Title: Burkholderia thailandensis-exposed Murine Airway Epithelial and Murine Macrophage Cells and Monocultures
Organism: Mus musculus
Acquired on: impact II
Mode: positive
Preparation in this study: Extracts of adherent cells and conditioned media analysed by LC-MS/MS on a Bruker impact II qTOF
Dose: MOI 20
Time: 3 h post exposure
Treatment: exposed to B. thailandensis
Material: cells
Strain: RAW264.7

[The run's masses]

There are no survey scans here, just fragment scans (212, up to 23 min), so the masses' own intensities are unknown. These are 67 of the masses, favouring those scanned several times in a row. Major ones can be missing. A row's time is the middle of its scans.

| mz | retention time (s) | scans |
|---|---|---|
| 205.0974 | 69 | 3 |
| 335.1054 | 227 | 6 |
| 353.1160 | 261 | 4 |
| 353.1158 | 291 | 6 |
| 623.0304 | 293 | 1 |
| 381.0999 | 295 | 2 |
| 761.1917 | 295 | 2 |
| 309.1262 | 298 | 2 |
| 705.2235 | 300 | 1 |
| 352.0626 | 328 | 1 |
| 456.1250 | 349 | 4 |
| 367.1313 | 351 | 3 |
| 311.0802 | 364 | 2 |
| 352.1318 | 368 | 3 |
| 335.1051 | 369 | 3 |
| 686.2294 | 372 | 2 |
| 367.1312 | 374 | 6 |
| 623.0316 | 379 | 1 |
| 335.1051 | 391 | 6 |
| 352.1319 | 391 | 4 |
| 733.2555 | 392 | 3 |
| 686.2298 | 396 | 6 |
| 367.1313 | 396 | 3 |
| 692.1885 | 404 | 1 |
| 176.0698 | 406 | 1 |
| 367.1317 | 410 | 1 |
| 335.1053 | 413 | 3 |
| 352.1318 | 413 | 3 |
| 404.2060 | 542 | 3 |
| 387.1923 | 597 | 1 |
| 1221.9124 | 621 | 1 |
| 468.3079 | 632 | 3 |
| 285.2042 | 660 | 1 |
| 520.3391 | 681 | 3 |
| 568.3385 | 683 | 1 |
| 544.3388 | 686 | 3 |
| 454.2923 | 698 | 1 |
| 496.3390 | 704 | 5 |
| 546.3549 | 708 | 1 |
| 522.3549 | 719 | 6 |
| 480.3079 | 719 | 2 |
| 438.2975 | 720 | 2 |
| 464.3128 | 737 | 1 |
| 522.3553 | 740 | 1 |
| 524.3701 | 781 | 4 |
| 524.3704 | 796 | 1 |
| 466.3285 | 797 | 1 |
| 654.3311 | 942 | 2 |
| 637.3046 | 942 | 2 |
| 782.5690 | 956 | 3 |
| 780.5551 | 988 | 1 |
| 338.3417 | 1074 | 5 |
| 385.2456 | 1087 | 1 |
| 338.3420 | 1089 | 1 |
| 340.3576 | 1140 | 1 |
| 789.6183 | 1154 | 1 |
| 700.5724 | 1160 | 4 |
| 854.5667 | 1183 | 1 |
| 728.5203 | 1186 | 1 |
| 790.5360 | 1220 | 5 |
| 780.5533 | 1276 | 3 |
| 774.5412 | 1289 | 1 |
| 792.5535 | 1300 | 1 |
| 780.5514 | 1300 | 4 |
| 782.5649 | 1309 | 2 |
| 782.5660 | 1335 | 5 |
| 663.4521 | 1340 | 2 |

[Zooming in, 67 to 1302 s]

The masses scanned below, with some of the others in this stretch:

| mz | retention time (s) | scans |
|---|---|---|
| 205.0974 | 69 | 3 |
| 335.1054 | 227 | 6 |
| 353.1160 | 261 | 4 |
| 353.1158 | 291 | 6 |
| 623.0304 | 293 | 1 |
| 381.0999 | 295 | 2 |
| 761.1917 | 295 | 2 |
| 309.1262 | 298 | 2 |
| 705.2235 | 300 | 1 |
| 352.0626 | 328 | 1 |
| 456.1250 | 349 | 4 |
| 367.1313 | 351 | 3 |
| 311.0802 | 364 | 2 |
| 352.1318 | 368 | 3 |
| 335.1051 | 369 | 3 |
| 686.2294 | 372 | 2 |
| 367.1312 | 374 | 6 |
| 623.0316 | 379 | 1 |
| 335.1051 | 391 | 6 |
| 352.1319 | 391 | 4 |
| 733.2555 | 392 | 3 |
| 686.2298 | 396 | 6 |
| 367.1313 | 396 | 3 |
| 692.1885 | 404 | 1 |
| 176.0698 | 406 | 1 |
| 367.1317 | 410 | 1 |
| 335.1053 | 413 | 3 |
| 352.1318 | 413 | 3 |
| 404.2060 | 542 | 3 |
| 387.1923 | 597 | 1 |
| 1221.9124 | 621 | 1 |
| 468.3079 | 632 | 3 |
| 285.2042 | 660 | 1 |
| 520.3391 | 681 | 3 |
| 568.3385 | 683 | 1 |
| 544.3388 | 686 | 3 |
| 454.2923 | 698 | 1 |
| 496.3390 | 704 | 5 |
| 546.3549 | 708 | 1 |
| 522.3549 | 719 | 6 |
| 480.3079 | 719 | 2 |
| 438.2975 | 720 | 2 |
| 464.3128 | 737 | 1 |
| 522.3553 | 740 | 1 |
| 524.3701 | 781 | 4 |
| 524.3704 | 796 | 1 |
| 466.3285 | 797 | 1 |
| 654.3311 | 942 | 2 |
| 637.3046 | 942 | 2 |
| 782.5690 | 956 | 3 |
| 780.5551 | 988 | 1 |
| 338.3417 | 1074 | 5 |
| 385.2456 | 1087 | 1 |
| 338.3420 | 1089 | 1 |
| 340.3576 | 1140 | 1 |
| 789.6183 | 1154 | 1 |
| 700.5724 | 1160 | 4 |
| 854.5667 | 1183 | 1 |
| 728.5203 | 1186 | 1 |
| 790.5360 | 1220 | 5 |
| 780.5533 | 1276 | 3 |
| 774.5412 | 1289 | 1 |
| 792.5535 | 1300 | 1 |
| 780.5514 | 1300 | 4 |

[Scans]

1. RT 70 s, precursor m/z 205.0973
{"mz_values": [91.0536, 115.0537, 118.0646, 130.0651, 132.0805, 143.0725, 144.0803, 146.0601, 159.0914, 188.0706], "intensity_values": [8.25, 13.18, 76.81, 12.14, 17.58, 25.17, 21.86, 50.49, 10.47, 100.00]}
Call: [M+H]+, C11H12N2O2, NC(Cc1c[nH]c2ccccc12)C(=O)O, Tryptophan [level 2].
Peaks: 91.0536 C7H7+; 115.0537 C9H7+ (C2H6N2O2 lost); 118.0646 C8H8N+ from *c1c[nH]c2ccccc12; 130.0651 C9H8N+ indolylmethyl (quinolinium); 132.0805 C9H10N+ from *Cc1c[nH]c2ccccc12; 143.0725 C10H9N+•; 144.0803 C10H10N+ (CH3NO2 lost); 159.0914 C10H11N2+ tryptophan immonium

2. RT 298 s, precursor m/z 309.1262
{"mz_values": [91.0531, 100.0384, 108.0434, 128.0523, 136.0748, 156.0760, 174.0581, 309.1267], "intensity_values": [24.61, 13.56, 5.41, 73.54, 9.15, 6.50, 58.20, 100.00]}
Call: Fragments with one fitting formula: 136.0748 C8H10NO+, 108.0434 C6H6NO+, 100.0384 C4H6NO2+, 91.0531 C7H7+. No confident formula. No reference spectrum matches.

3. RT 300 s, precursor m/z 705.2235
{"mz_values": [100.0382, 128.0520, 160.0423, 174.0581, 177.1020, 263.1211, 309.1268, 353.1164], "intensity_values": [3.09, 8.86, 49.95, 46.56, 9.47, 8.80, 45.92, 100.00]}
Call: Tentative composition C32H41N4O10S2+.
Peaks: 128.0520 C6H10NS+; 160.0423 C6H10NO2S+; 263.1211 C10H19N2O6+

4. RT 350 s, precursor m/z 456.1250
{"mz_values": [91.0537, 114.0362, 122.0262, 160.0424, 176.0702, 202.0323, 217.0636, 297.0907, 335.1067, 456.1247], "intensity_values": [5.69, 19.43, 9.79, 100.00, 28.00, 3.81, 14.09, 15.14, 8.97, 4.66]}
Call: [M+H]+ of C19H25N3O6S2; a weak lead is benzylpenicilloyl-cysteine, CC1(C)SC(C(NC(=O)Cc2ccccc2)C(=O)NC(CS)C(=O)O)NC1C(=O)O or something close to it.
Peaks: 91.0537 C7H7+; 114.0362 C5H8NS+; 122.0262 C3H8NO2S+; 160.0424 C6H10NO2S+; 176.0702 C10H10NO2+; 217.0636 C16H9O+; 335.1067 C13H23N2O4S2+; 456.1247 C19H26N3O6S2+ precursor

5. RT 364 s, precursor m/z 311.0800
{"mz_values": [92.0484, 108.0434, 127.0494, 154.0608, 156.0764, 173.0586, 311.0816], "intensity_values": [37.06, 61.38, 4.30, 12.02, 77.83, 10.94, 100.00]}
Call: C12H14N4O4S, seen as [M+H]+. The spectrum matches Sulfadimethoxine, COc1cc(NS(=O)(=O)c2ccc(N)cc2)nc(OC)n1 (MSI level 2). Regioisomers cannot be ruled out by MS2.
Peaks: 92.0484 C6H6N+ from *c1ccc(N)cc1; 108.0434 C6H6NO+; 127.0494 C5H7N2O2+; 154.0608 C6H8N3O2+ from *Nc1cc(OC)nc(OC)n1; 156.0764 C6H10N3O2+ from *Nc1cc(OC)nc(OC)n1; 311.0816 C12H15N4O4S+ precursor

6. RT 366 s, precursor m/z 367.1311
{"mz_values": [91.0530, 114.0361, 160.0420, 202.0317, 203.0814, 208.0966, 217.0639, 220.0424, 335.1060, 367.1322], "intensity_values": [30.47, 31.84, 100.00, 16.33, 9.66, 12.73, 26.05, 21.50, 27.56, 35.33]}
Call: Tentatively COC(=O)C(NC(=O)Cc1ccccc1)C1NC(C(=O)O)C(C)(C)S1 (C17H22N2O5S, [M+H]+). Class: Carboxylic acids and derivatives.
Candidates for C17H22N2O5S [M+H]+, with the chance of each: COC(=O)C(NC(=O)Cc1ccccc1)C1NC(C(=O)O)C(C)(C)S1: 0.70; other: 0.30
Peaks: 91.0530 C7H7+; 114.0361 C5H8NS+; 160.0420 C6H10NO2S+; 217.0639 C16H9O+; 367.1322 C17H23N2O5S+ precursor

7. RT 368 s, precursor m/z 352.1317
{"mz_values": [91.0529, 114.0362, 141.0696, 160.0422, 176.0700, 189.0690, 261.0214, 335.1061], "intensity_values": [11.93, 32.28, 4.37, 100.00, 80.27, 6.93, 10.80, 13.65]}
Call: [M+NH4]+ of C16H18N2O4S; probably Penicillin G, CC1(C)SC2C(NC(=O)Cc3ccccc3)C(=O)N2C1C(=O)O or a near isomer.
Peaks: 91.0529 C7H7+; 114.0362 C5H8NS+; 141.0696 C11H9+; 160.0422 C6H10NO2S+; 176.0700 C10H10NO2+; 189.0690 C15H9+

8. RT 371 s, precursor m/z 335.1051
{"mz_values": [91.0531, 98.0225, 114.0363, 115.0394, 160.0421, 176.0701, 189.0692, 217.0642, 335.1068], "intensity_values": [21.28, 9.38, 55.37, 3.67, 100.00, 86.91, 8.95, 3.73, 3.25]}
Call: Appears at about the same time as scan 7, and the two masses fit one molecule, C16H18N2O4S, as [M+NH4]+ there and [M+H]+ here. Penicillin G, C16H18N2O4S, [M+H]+, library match (level 2). SMILES S1C2C(NC(=O)Cc3ccccc3)C(=O)N2C(C(=O)O)C1(C)C.
Peaks: 91.0531 C7H7+ benzyl/tropylium; 98.0225 C4H4NO2+; 114.0363 C5H8NS+; 160.0421 C6H10NO2S+; 176.0701 C10H10NO2+; 189.0692 C15H9+; 335.1068 C16H19N2O4S+ precursor

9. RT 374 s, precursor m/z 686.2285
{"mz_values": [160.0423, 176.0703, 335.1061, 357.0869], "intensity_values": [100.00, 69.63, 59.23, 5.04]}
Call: Comes out with scan 7, and together they fit one molecule, C16H18N2O4S, as [M+NH4]+ there and [2M+NH4]+ here. [2M+NH4]+ of C16H18N2O4S; a weak lead is Penicillin G, CC1(C)SC2C(NC(=O)Cc3ccccc3)C(=O)N2C1C(=O)O or something close to it. Another ion of the same compound would help confirm this.
Peaks: 160.0423 C6H10NO2S+; 176.0703 C10H10NO2+; 335.1061 C13H23N2O4S2+

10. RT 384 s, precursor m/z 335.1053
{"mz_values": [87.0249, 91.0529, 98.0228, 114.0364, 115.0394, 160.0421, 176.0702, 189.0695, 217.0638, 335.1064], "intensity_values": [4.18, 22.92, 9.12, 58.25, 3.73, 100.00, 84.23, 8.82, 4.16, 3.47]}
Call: Level 2: Penicillin G | C16H18N2O4S | [M+H]+ | c1cccc(CC(=O)NC2C(=O)N3C2SC(C)(C)C3C(=O)O)c1 Regioisomers cannot be ruled out by MS2.
Peaks: 87.0249 C4H7S+; 91.0529 C7H7+ benzyl/tropylium; 98.0228 C4H4NO2+; 114.0364 C5H8NS+; 160.0421 C6H10NO2S+; 176.0702 C10H10NO2+; 335.1064 C16H19N2O4S+ precursor

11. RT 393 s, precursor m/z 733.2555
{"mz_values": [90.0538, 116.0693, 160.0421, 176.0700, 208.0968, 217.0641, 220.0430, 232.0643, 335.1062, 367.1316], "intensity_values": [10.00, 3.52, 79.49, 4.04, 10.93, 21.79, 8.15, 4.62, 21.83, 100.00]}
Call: Ion formula C34H45N4O10S2+; adduct and structure open.
Peaks: 90.0538 C3H8NO2+; 160.0421 C6H10NO2S+; 176.0700 C10H10NO2+; 220.0430 C7H10NO7+; 232.0643 C5H14NO9+

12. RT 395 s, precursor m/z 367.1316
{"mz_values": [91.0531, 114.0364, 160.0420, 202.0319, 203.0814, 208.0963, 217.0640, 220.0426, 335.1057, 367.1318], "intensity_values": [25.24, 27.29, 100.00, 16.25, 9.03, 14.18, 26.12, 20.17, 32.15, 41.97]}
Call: Tentatively COC(=O)C(NC(=O)Cc1ccccc1)C1NC(C(=O)O)C(C)(C)S1 (C17H22N2O5S, [M+H]+). Class: Carboxylic acids and derivatives. A better scan would help confirm this.
Candidates for C17H22N2O5S [M+H]+, with the chance of each: COC(=O)C(NC(=O)Cc1ccccc1)C1NC(C(=O)O)C(C)(C)S1: 0.62; other: 0.38
Peaks: 91.0531 C7H7+; 114.0364 C5H8NS+; 160.0420 C6H10NO2S+; 217.0640 C16H9O+; 367.1318 C17H23N2O5S+ precursor

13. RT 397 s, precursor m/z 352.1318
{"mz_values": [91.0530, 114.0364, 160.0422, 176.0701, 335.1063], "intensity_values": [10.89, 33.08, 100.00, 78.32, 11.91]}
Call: This mass peaks at the same time as that of scan 10, and together they fit one molecule, C16H18N2O4S, as [M+H]+ there and [M+NH4]+ here. [M+NH4]+ of C16H18N2O4S; probably Penicillin G, CC1(C)SC2C(NC(=O)Cc3ccccc3)C(=O)N2C1C(=O)O or a near isomer.
Peaks: 91.0530 C7H7+; 114.0364 C5H8NS+; 160.0422 C6H10NO2S+; 176.0701 C10H10NO2+

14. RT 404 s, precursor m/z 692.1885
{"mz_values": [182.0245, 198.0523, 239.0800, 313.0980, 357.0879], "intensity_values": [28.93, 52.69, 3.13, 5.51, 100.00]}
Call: Tentative composition C32H36N4NaO8S2+. What was isolated is the M+1 isotope of that ion.

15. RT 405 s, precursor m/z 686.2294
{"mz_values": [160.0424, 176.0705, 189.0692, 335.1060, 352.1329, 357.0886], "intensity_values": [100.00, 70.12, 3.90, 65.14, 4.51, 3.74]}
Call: [2M+NH4]+ of C16H18N2O4S; probably Penicillin G, CC1(C)SC2C(NC(=O)Cc3ccccc3)C(=O)N2C1C(=O)O or a near isomer. Another ion of the same compound would help confirm this.
Peaks: 160.0424 C6H10NO2S+; 335.1060 C13H23N2O4S2+

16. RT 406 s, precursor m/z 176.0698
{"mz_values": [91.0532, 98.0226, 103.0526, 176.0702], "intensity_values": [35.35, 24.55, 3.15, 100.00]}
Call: Likely formula C10H9NO2 ([M+H]+, ion C10H10NO2+).
Candidates for C10H9NO2 [M+H]+, with the chance of each: 2-benzyl-1,3-oxazol-4-ol, Oc1coc(Cc2ccccc2)n1: 0.14; 5-benzyl-1,2-oxazol-3-one, O=c1cc(Cc2ccccc2)o[nH]1: 0.06; other: 0.80
Peaks: 91.0532 C7H7+ (C3H3NO2 lost); 98.0226 C4H4NO2+ (C6H6 lost); 103.0526 C8H7+ (C2H3NO2 lost); 176.0702 C10H10NO2+ precursor

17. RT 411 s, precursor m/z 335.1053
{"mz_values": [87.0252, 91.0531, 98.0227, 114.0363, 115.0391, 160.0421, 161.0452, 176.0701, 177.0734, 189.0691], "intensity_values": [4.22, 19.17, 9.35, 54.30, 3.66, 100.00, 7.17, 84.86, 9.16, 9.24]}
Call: C16H18N2O4S, seen as [M+H]+. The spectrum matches Penicillin G, CC1(C)SC2C(NC(=O)Cc3ccccc3)C(=O)N2C1C(=O)O (MSI level 2). A positional isomer or stereoisomer could give the same spectrum.
Peaks: 87.0252 C4H7S+; 91.0531 C7H7+ benzyl/tropylium; 98.0227 C4H4NO2+; 114.0363 C5H8NS+; 160.0421 C6H10NO2S+; 176.0701 C10H10NO2+; 189.0691 C15H9+

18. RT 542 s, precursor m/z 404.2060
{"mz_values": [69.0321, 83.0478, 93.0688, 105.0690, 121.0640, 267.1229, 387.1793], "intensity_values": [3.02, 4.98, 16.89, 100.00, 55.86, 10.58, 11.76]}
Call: Likely formula C22H26O6 ([M+NH4]+, ion C22H30NO6+).
Candidates for C22H26O6 [M+NH4]+, with the chance of each: Cc1ccc(C2OC3COC(c4ccc(C)cc4)OC3C(C(O)CO)O2)cc1: 0.47; Cc1ccc(C2OCC(C(O)C(O)C3COC(c4ccc(C)cc4)O3)O2)cc1: 0.09; Cc1ccccc1C1OC2COC(c3ccccc3C)OC2C(C(O)CO)O1: 0.04; Cc1ccc(C2OCC(C3OC(c4ccc(C)cc4)OC3C(O)CO)O2)cc1: 0.03; other: 0.37
Peaks: 83.0478 C5H7O+; 93.0688 C7H9+; 105.0690 C8H9+; 121.0640 C8H9O+; 267.1229 C17H17NO2+•

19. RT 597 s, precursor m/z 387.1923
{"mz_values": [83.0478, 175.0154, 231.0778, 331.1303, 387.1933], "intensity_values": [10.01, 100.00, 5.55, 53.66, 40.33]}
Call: Tentative composition C21H27N2O5+. A better scan would help confirm this.

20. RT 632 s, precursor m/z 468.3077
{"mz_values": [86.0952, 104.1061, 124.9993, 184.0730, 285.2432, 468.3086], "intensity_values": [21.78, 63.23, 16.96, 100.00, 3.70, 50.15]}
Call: lysophosphatidylcholine; LPC 14:0; C22H46NO7P; [M+H]+. Branching and the place of the chain on the backbone are not determined.
Peaks: 86.0952 C5H12N+; 104.1061 C5H14NO+; 124.9993 C2H6O4P+; 468.3086 C22H47NO7P+ precursor

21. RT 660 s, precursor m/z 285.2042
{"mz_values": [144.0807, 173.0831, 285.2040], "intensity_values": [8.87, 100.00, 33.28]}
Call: Tentative composition C19H26NO+. What was isolated is the M+1 isotope of that ion.

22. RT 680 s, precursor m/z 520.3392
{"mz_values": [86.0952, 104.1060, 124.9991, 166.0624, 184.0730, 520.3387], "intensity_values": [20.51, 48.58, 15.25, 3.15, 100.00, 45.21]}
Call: lysophosphatidylcholine; LPC 18:2; C26H50NO7P; [M+H]+. Double-bond position and branching are not determined.
Peaks: 86.0952 C5H12N+; 104.1060 C5H14NO+; 124.9991 C2H6O4P+; 520.3387 C26H51NO7P+ precursor

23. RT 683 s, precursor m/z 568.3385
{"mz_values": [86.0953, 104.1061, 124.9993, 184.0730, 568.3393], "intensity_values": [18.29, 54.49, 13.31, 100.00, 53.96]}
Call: LPC 22:6, C30H50NO7P, [M+H]+; lysophosphatidylcholine by its class-specific fragments.
Peaks: 86.0953 C5H12N+; 104.1061 C5H14NO+; 124.9993 C2H6O4P+; 568.3393 C30H51NO7P+ precursor

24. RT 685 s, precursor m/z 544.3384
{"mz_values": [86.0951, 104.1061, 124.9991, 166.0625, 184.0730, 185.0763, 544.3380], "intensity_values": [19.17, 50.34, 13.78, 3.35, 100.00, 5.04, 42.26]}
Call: Fragments are those of a lysophosphatidylcholine. Mass fits LPC 20:4, C28H50NO7P, as [M+H]+. Double-bond position and branching are not determined.
Peaks: 86.0951 C5H12N+; 104.1061 C5H14NO+; 124.9991 C2H6O4P+; 544.3380 C28H51NO7P+ precursor

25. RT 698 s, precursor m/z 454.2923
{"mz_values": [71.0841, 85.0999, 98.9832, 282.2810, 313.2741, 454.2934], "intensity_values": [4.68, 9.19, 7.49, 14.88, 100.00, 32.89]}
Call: Ion formula C21H45NO7P+; adduct and structure open.

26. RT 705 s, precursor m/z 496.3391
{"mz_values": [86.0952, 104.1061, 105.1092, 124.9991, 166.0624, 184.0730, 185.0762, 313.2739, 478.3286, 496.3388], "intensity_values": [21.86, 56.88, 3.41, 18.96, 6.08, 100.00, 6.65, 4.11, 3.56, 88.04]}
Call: [M+H]+ of LPC 16:0, C24H50NO7P (rule-based lipid annotation). Branching and the place of the chain on the backbone are not determined.
Peaks: 86.0952 C5H12N+; 104.1061 C5H14NO+; 124.9991 C2H6O4P+; 166.0624 C5H13NO3P+; 496.3388 C24H51NO7P+ precursor

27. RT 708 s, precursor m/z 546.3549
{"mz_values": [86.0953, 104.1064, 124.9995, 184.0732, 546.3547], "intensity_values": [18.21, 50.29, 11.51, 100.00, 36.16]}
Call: LPC 20:3, C28H52NO7P, [M+H]+; lysophosphatidylcholine by its class-specific fragments.
Peaks: 86.0953 C5H12N+; 104.1064 C5H14NO+; 124.9995 C2H6O4P+; 546.3547 C28H53NO7P+ precursor

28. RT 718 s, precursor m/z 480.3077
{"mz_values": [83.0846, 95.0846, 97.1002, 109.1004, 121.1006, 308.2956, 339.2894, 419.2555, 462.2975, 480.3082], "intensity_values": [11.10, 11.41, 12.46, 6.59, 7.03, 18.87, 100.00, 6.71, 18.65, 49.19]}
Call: Ion formula C23H47NO7P+; adduct and structure open.

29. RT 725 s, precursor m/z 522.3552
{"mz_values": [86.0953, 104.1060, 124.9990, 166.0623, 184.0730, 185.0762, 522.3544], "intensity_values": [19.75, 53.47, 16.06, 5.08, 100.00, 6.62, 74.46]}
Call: LPC 18:1, C26H52NO7P, [M+H]+; lysophosphatidylcholine by its class-specific fragments.
Peaks: 86.0953 C5H12N+; 104.1060 C5H14NO+; 124.9990 C2H6O4P+; 166.0623 C5H13NO3P+; 522.3544 C26H53NO7P+ precursor

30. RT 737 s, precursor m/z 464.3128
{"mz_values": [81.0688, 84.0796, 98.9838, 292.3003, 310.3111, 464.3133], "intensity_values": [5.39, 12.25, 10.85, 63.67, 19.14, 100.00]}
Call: Fragments with one fitting formula: 84.0796 C5H10N+, 81.0688 C6H9+. No confident formula. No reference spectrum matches.

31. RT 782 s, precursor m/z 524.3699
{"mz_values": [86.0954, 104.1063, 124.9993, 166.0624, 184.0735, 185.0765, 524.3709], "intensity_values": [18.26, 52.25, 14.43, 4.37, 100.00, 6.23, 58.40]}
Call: Lipid LPC 18:0 (C26H54NO7P, [M+H]+), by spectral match.
Peaks: 86.0954 C5H12N+; 104.1063 C5H14NO+; 124.9993 C2H6O4P+; 166.0624 C5H13NO3P+; 524.3709 C26H55NO7P+ precursor

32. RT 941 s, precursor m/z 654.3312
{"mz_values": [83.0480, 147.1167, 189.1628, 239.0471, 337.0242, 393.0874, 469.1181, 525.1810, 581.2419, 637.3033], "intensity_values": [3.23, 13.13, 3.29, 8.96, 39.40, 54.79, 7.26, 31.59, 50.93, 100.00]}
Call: Tentative composition C33H54NO8P2+.

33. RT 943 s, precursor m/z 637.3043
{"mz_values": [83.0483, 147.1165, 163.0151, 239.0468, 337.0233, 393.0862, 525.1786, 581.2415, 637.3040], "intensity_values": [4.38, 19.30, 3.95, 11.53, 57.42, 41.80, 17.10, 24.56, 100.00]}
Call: Tentatively CC(C)(C)c1ccc(OP2(=O)OCC3(CO2)COP(=O)(Oc2ccc(C(C)(C)C)cc2C(C)(C)C)OC3)c(C(C)(C)C)c1 (C33H50O8P2, [M+H]+).
Candidates for C33H50O8P2 [M+H]+, with the chance of each: CC(C)(C)c1ccc(OP2(=O)OCC3(CO2)COP(=O)(Oc2ccc(C(C)(C)C)cc2C(C)(C)C)OC3)c(C(C)(C)C)c1: 0.64; other: 0.36
Peaks: 83.0483 C5H7O+; 147.1165 C11H15+; 163.0151 C5H8O4P+; 337.0233 C18H10O5P+; 637.3040 C33H51O8P2+ precursor

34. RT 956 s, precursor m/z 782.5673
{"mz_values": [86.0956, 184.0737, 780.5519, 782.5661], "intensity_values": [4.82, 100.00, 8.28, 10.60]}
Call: Likely formula C44H80NO8P ([M+H]+, ion C44H81NO8P+).
Peaks: 86.0956 C5H12N+; 782.5661 C44H81NO8P+ precursor

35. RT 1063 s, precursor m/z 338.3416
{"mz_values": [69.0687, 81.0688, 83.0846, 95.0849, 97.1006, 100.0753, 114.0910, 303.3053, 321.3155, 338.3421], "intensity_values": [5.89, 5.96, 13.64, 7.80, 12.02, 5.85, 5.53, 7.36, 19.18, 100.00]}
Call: Fragments with one fitting formula: 114.0910 C6H12NO+, 100.0753 C5H10NO+, 97.1006 C7H13+, 95.0849 C7H11+, 83.0846 C6H11+, 81.0688 C6H9+. No confident formula. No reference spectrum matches.

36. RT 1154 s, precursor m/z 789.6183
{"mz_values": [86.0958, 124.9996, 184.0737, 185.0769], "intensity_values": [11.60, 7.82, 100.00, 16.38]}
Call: Probably PC 36:1, C44H86NO8P, as [M+H]+. What was isolated is the M+1 isotope of that ion.

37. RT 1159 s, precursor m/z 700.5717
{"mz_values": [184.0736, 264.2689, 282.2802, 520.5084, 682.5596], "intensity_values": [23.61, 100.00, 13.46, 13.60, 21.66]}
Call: Ion formula C40H78NO8+; adduct and structure open. A better scan would help confirm this.

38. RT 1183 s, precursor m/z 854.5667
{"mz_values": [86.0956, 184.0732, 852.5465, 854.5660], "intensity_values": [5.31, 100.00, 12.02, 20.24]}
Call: Tentative composition C48H82NNaO8P+. Another ion of the same compound would help confirm this.

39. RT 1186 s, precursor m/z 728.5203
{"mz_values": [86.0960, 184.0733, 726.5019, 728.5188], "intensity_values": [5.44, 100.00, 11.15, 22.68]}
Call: Probably PC 32:3, C40H74NO8P, as [M+H]+. A better scan would help confirm this.
Peaks: 86.0960 C5H12N+; 728.5188 C40H75NO8P+ precursor

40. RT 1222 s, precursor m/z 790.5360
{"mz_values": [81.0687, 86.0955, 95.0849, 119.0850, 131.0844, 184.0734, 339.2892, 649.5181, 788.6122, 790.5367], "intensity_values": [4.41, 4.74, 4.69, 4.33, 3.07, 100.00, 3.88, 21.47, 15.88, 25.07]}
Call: Ion formula C45H77NO8P+; adduct and structure open. A better scan would help confirm this.
Peaks: 81.0687 C6H9+; 86.0955 C5H12N+; 95.0849 C7H11+; 119.0850 C9H11+; 790.5367 C45H77NO8P+ precursor

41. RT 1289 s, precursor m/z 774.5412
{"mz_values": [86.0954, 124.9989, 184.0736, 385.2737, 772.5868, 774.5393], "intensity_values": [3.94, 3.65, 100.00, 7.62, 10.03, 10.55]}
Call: Tentative composition C45H77NO7P+.

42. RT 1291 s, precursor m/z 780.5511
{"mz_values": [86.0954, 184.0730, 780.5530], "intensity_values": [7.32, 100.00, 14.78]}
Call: Tentative composition C44H79NO8P+. A better scan would help confirm this.

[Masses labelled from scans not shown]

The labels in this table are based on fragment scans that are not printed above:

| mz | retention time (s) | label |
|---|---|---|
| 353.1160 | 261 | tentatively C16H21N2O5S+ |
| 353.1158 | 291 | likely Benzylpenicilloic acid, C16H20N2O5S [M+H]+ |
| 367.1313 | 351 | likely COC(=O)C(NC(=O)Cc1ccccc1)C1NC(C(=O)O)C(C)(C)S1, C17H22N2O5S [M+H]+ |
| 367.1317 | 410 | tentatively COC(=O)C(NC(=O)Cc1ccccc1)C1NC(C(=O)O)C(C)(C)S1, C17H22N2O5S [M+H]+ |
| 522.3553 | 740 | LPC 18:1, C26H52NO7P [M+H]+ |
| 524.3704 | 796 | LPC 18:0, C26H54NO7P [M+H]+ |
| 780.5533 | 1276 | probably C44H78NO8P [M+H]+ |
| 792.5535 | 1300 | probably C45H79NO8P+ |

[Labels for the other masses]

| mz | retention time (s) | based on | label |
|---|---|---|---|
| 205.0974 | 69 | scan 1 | putatively Tryptophan, C11H12N2O2 [M+H]+ |
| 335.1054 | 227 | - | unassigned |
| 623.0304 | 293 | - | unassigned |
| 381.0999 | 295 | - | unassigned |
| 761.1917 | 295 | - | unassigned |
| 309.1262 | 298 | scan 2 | unassigned |
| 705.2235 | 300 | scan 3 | tentatively C32H41N4O10S2+ |
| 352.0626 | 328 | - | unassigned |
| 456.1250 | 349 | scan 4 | tentatively benzylpenicilloyl-cysteine or an isomer, C19H25N3O6S2 [M+H]+ |
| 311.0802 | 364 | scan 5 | putatively Sulfadimethoxine, C12H14N4O4S [M+H]+, often an added standard |
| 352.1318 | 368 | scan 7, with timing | probably [M+NH4]+ of the molecule that gives 335.1051 (putatively Penicillin G) |
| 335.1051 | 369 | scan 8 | putatively Penicillin G, C16H18N2O4S [M+H]+ |
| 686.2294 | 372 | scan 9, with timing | probably [2M+NH4]+ of the molecule that gives 335.1051 (putatively Penicillin G) |
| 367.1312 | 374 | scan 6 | tentatively COC(=O)C(NC(=O)Cc1ccccc1)C1NC(C(=O)O)C(C)(C)S1, C17H22N2O5S [M+H]+ |
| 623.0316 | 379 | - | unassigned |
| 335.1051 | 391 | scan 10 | putatively Penicillin G, C16H18N2O4S [M+H]+ |
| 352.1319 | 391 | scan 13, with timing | probably [M+NH4]+ of the molecule that gives 335.1051 (putatively Penicillin G) |
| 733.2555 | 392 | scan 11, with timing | probably [2M+H]+ of the molecule that gives 367.1313 (C17H22N2O5S) |
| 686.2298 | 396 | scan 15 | likely Penicillin G or an isomer, C16H18N2O4S [2M+NH4]+ |
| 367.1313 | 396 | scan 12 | tentatively COC(=O)C(NC(=O)Cc1ccccc1)C1NC(C(=O)O)C(C)(C)S1, C17H22N2O5S [M+H]+ |
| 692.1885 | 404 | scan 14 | perhaps an isotope peak of C32H36N4NaO8S2+ |
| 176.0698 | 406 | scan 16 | probably C10H9NO2 [M+H]+ |
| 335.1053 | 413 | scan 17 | putatively Penicillin G, C16H18N2O4S [M+H]+ |
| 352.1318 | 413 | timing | probably [M+NH4]+ of the molecule that gives 335.1053 (putatively Penicillin G) |
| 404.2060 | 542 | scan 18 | probably C22H26O6 [M+NH4]+ |
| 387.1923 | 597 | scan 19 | tentatively C21H27N2O5+ |
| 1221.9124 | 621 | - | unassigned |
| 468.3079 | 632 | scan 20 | LPC 14:0, C22H46NO7P [M+H]+ |
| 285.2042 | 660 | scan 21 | perhaps an isotope peak of C19H26NO+ |
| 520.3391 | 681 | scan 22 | LPC 18:2, C26H50NO7P [M+H]+ |
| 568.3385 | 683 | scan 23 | LPC 22:6, C30H50NO7P [M+H]+ |
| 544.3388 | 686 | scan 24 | LPC 20:4, C28H50NO7P [M+H]+ |
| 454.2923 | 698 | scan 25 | probably C21H45NO7P+ |
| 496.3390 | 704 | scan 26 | LPC 16:0, C24H50NO7P [M+H]+ |
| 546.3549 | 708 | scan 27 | LPC 20:3, C28H52NO7P [M+H]+ |
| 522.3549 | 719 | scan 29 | LPC 18:1, C26H52NO7P [M+H]+ |
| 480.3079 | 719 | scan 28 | probably C23H47NO7P+ |
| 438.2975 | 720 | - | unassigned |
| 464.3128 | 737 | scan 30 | unassigned |
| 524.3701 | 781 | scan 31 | putatively LPC 18:0, C26H54NO7P [M+H]+ |
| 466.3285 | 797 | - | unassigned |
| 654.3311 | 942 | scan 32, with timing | probably [M+NH4]+ of the molecule that gives 637.3046 (C33H50O8P2), usually a lab contaminant |
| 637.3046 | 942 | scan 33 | tentatively CC(C)(C)c1ccc(OP2(=O)OCC3(CO2)COP(=O)(Oc2ccc(C(C)(C)C)cc2C(C)(C)C)OC3)c(C(C)(C)C)c1, C33H50O8P2 [M+H]+, usually a lab contaminant |
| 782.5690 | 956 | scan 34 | probably C44H80NO8P [M+H]+ |
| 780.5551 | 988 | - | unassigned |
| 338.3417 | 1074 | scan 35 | unassigned |
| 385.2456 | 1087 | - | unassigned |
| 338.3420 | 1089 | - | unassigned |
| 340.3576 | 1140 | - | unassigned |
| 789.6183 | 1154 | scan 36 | perhaps an isotope peak of C44H87NO8P+ |
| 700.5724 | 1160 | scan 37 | probably C40H78NO8+ |
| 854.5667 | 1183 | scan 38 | tentatively C48H82NNaO8P+ |
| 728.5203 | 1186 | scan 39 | likely PC 32:3, C40H74NO8P [M+H]+ |
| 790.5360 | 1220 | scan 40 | probably C45H77NO8P+ |
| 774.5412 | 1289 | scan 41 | tentatively C45H77NO7P+ |
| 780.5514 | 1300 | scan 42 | tentatively C44H79NO8P+ |

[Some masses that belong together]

- At 369 s, 3 masses probably come from one molecule, putatively Penicillin G (C16H18N2O4S): 335.1051 [M+H]+, 352.1318 [M+NH4]+ and 686.2294 [2M+NH4]+.
- At 391 s, 2 masses probably come from one molecule, putatively Penicillin G (C16H18N2O4S): 335.1051 [M+H]+ and 352.1319 [M+NH4]+.
- At 396 s, 2 masses probably come from one molecule, tentatively COC(=O)C(NC(=O)Cc1ccccc1)C1NC(C(=O)O)C(C)(C)S1 (C17H22N2O5S): 367.1313 [M+H]+ and 733.2555 [2M+H]+.
- At 413 s, 2 masses probably come from one molecule, putatively Penicillin G (C16H18N2O4S): 335.1053 [M+H]+ and 352.1318 [M+NH4]+.
- At 942 s, 2 masses probably come from one molecule, tentatively CC(C)(C)c1ccc(OP2(=O)OCC3(CO2)COP(=O)(Oc2ccc(C(C)(C)C)cc2C(C)(C)C)OC3)c(C(C)(C)C)c1 (C33H50O8P2), usually a lab contaminant: 637.3046 [M+H]+ and 654.3311 [M+NH4]+.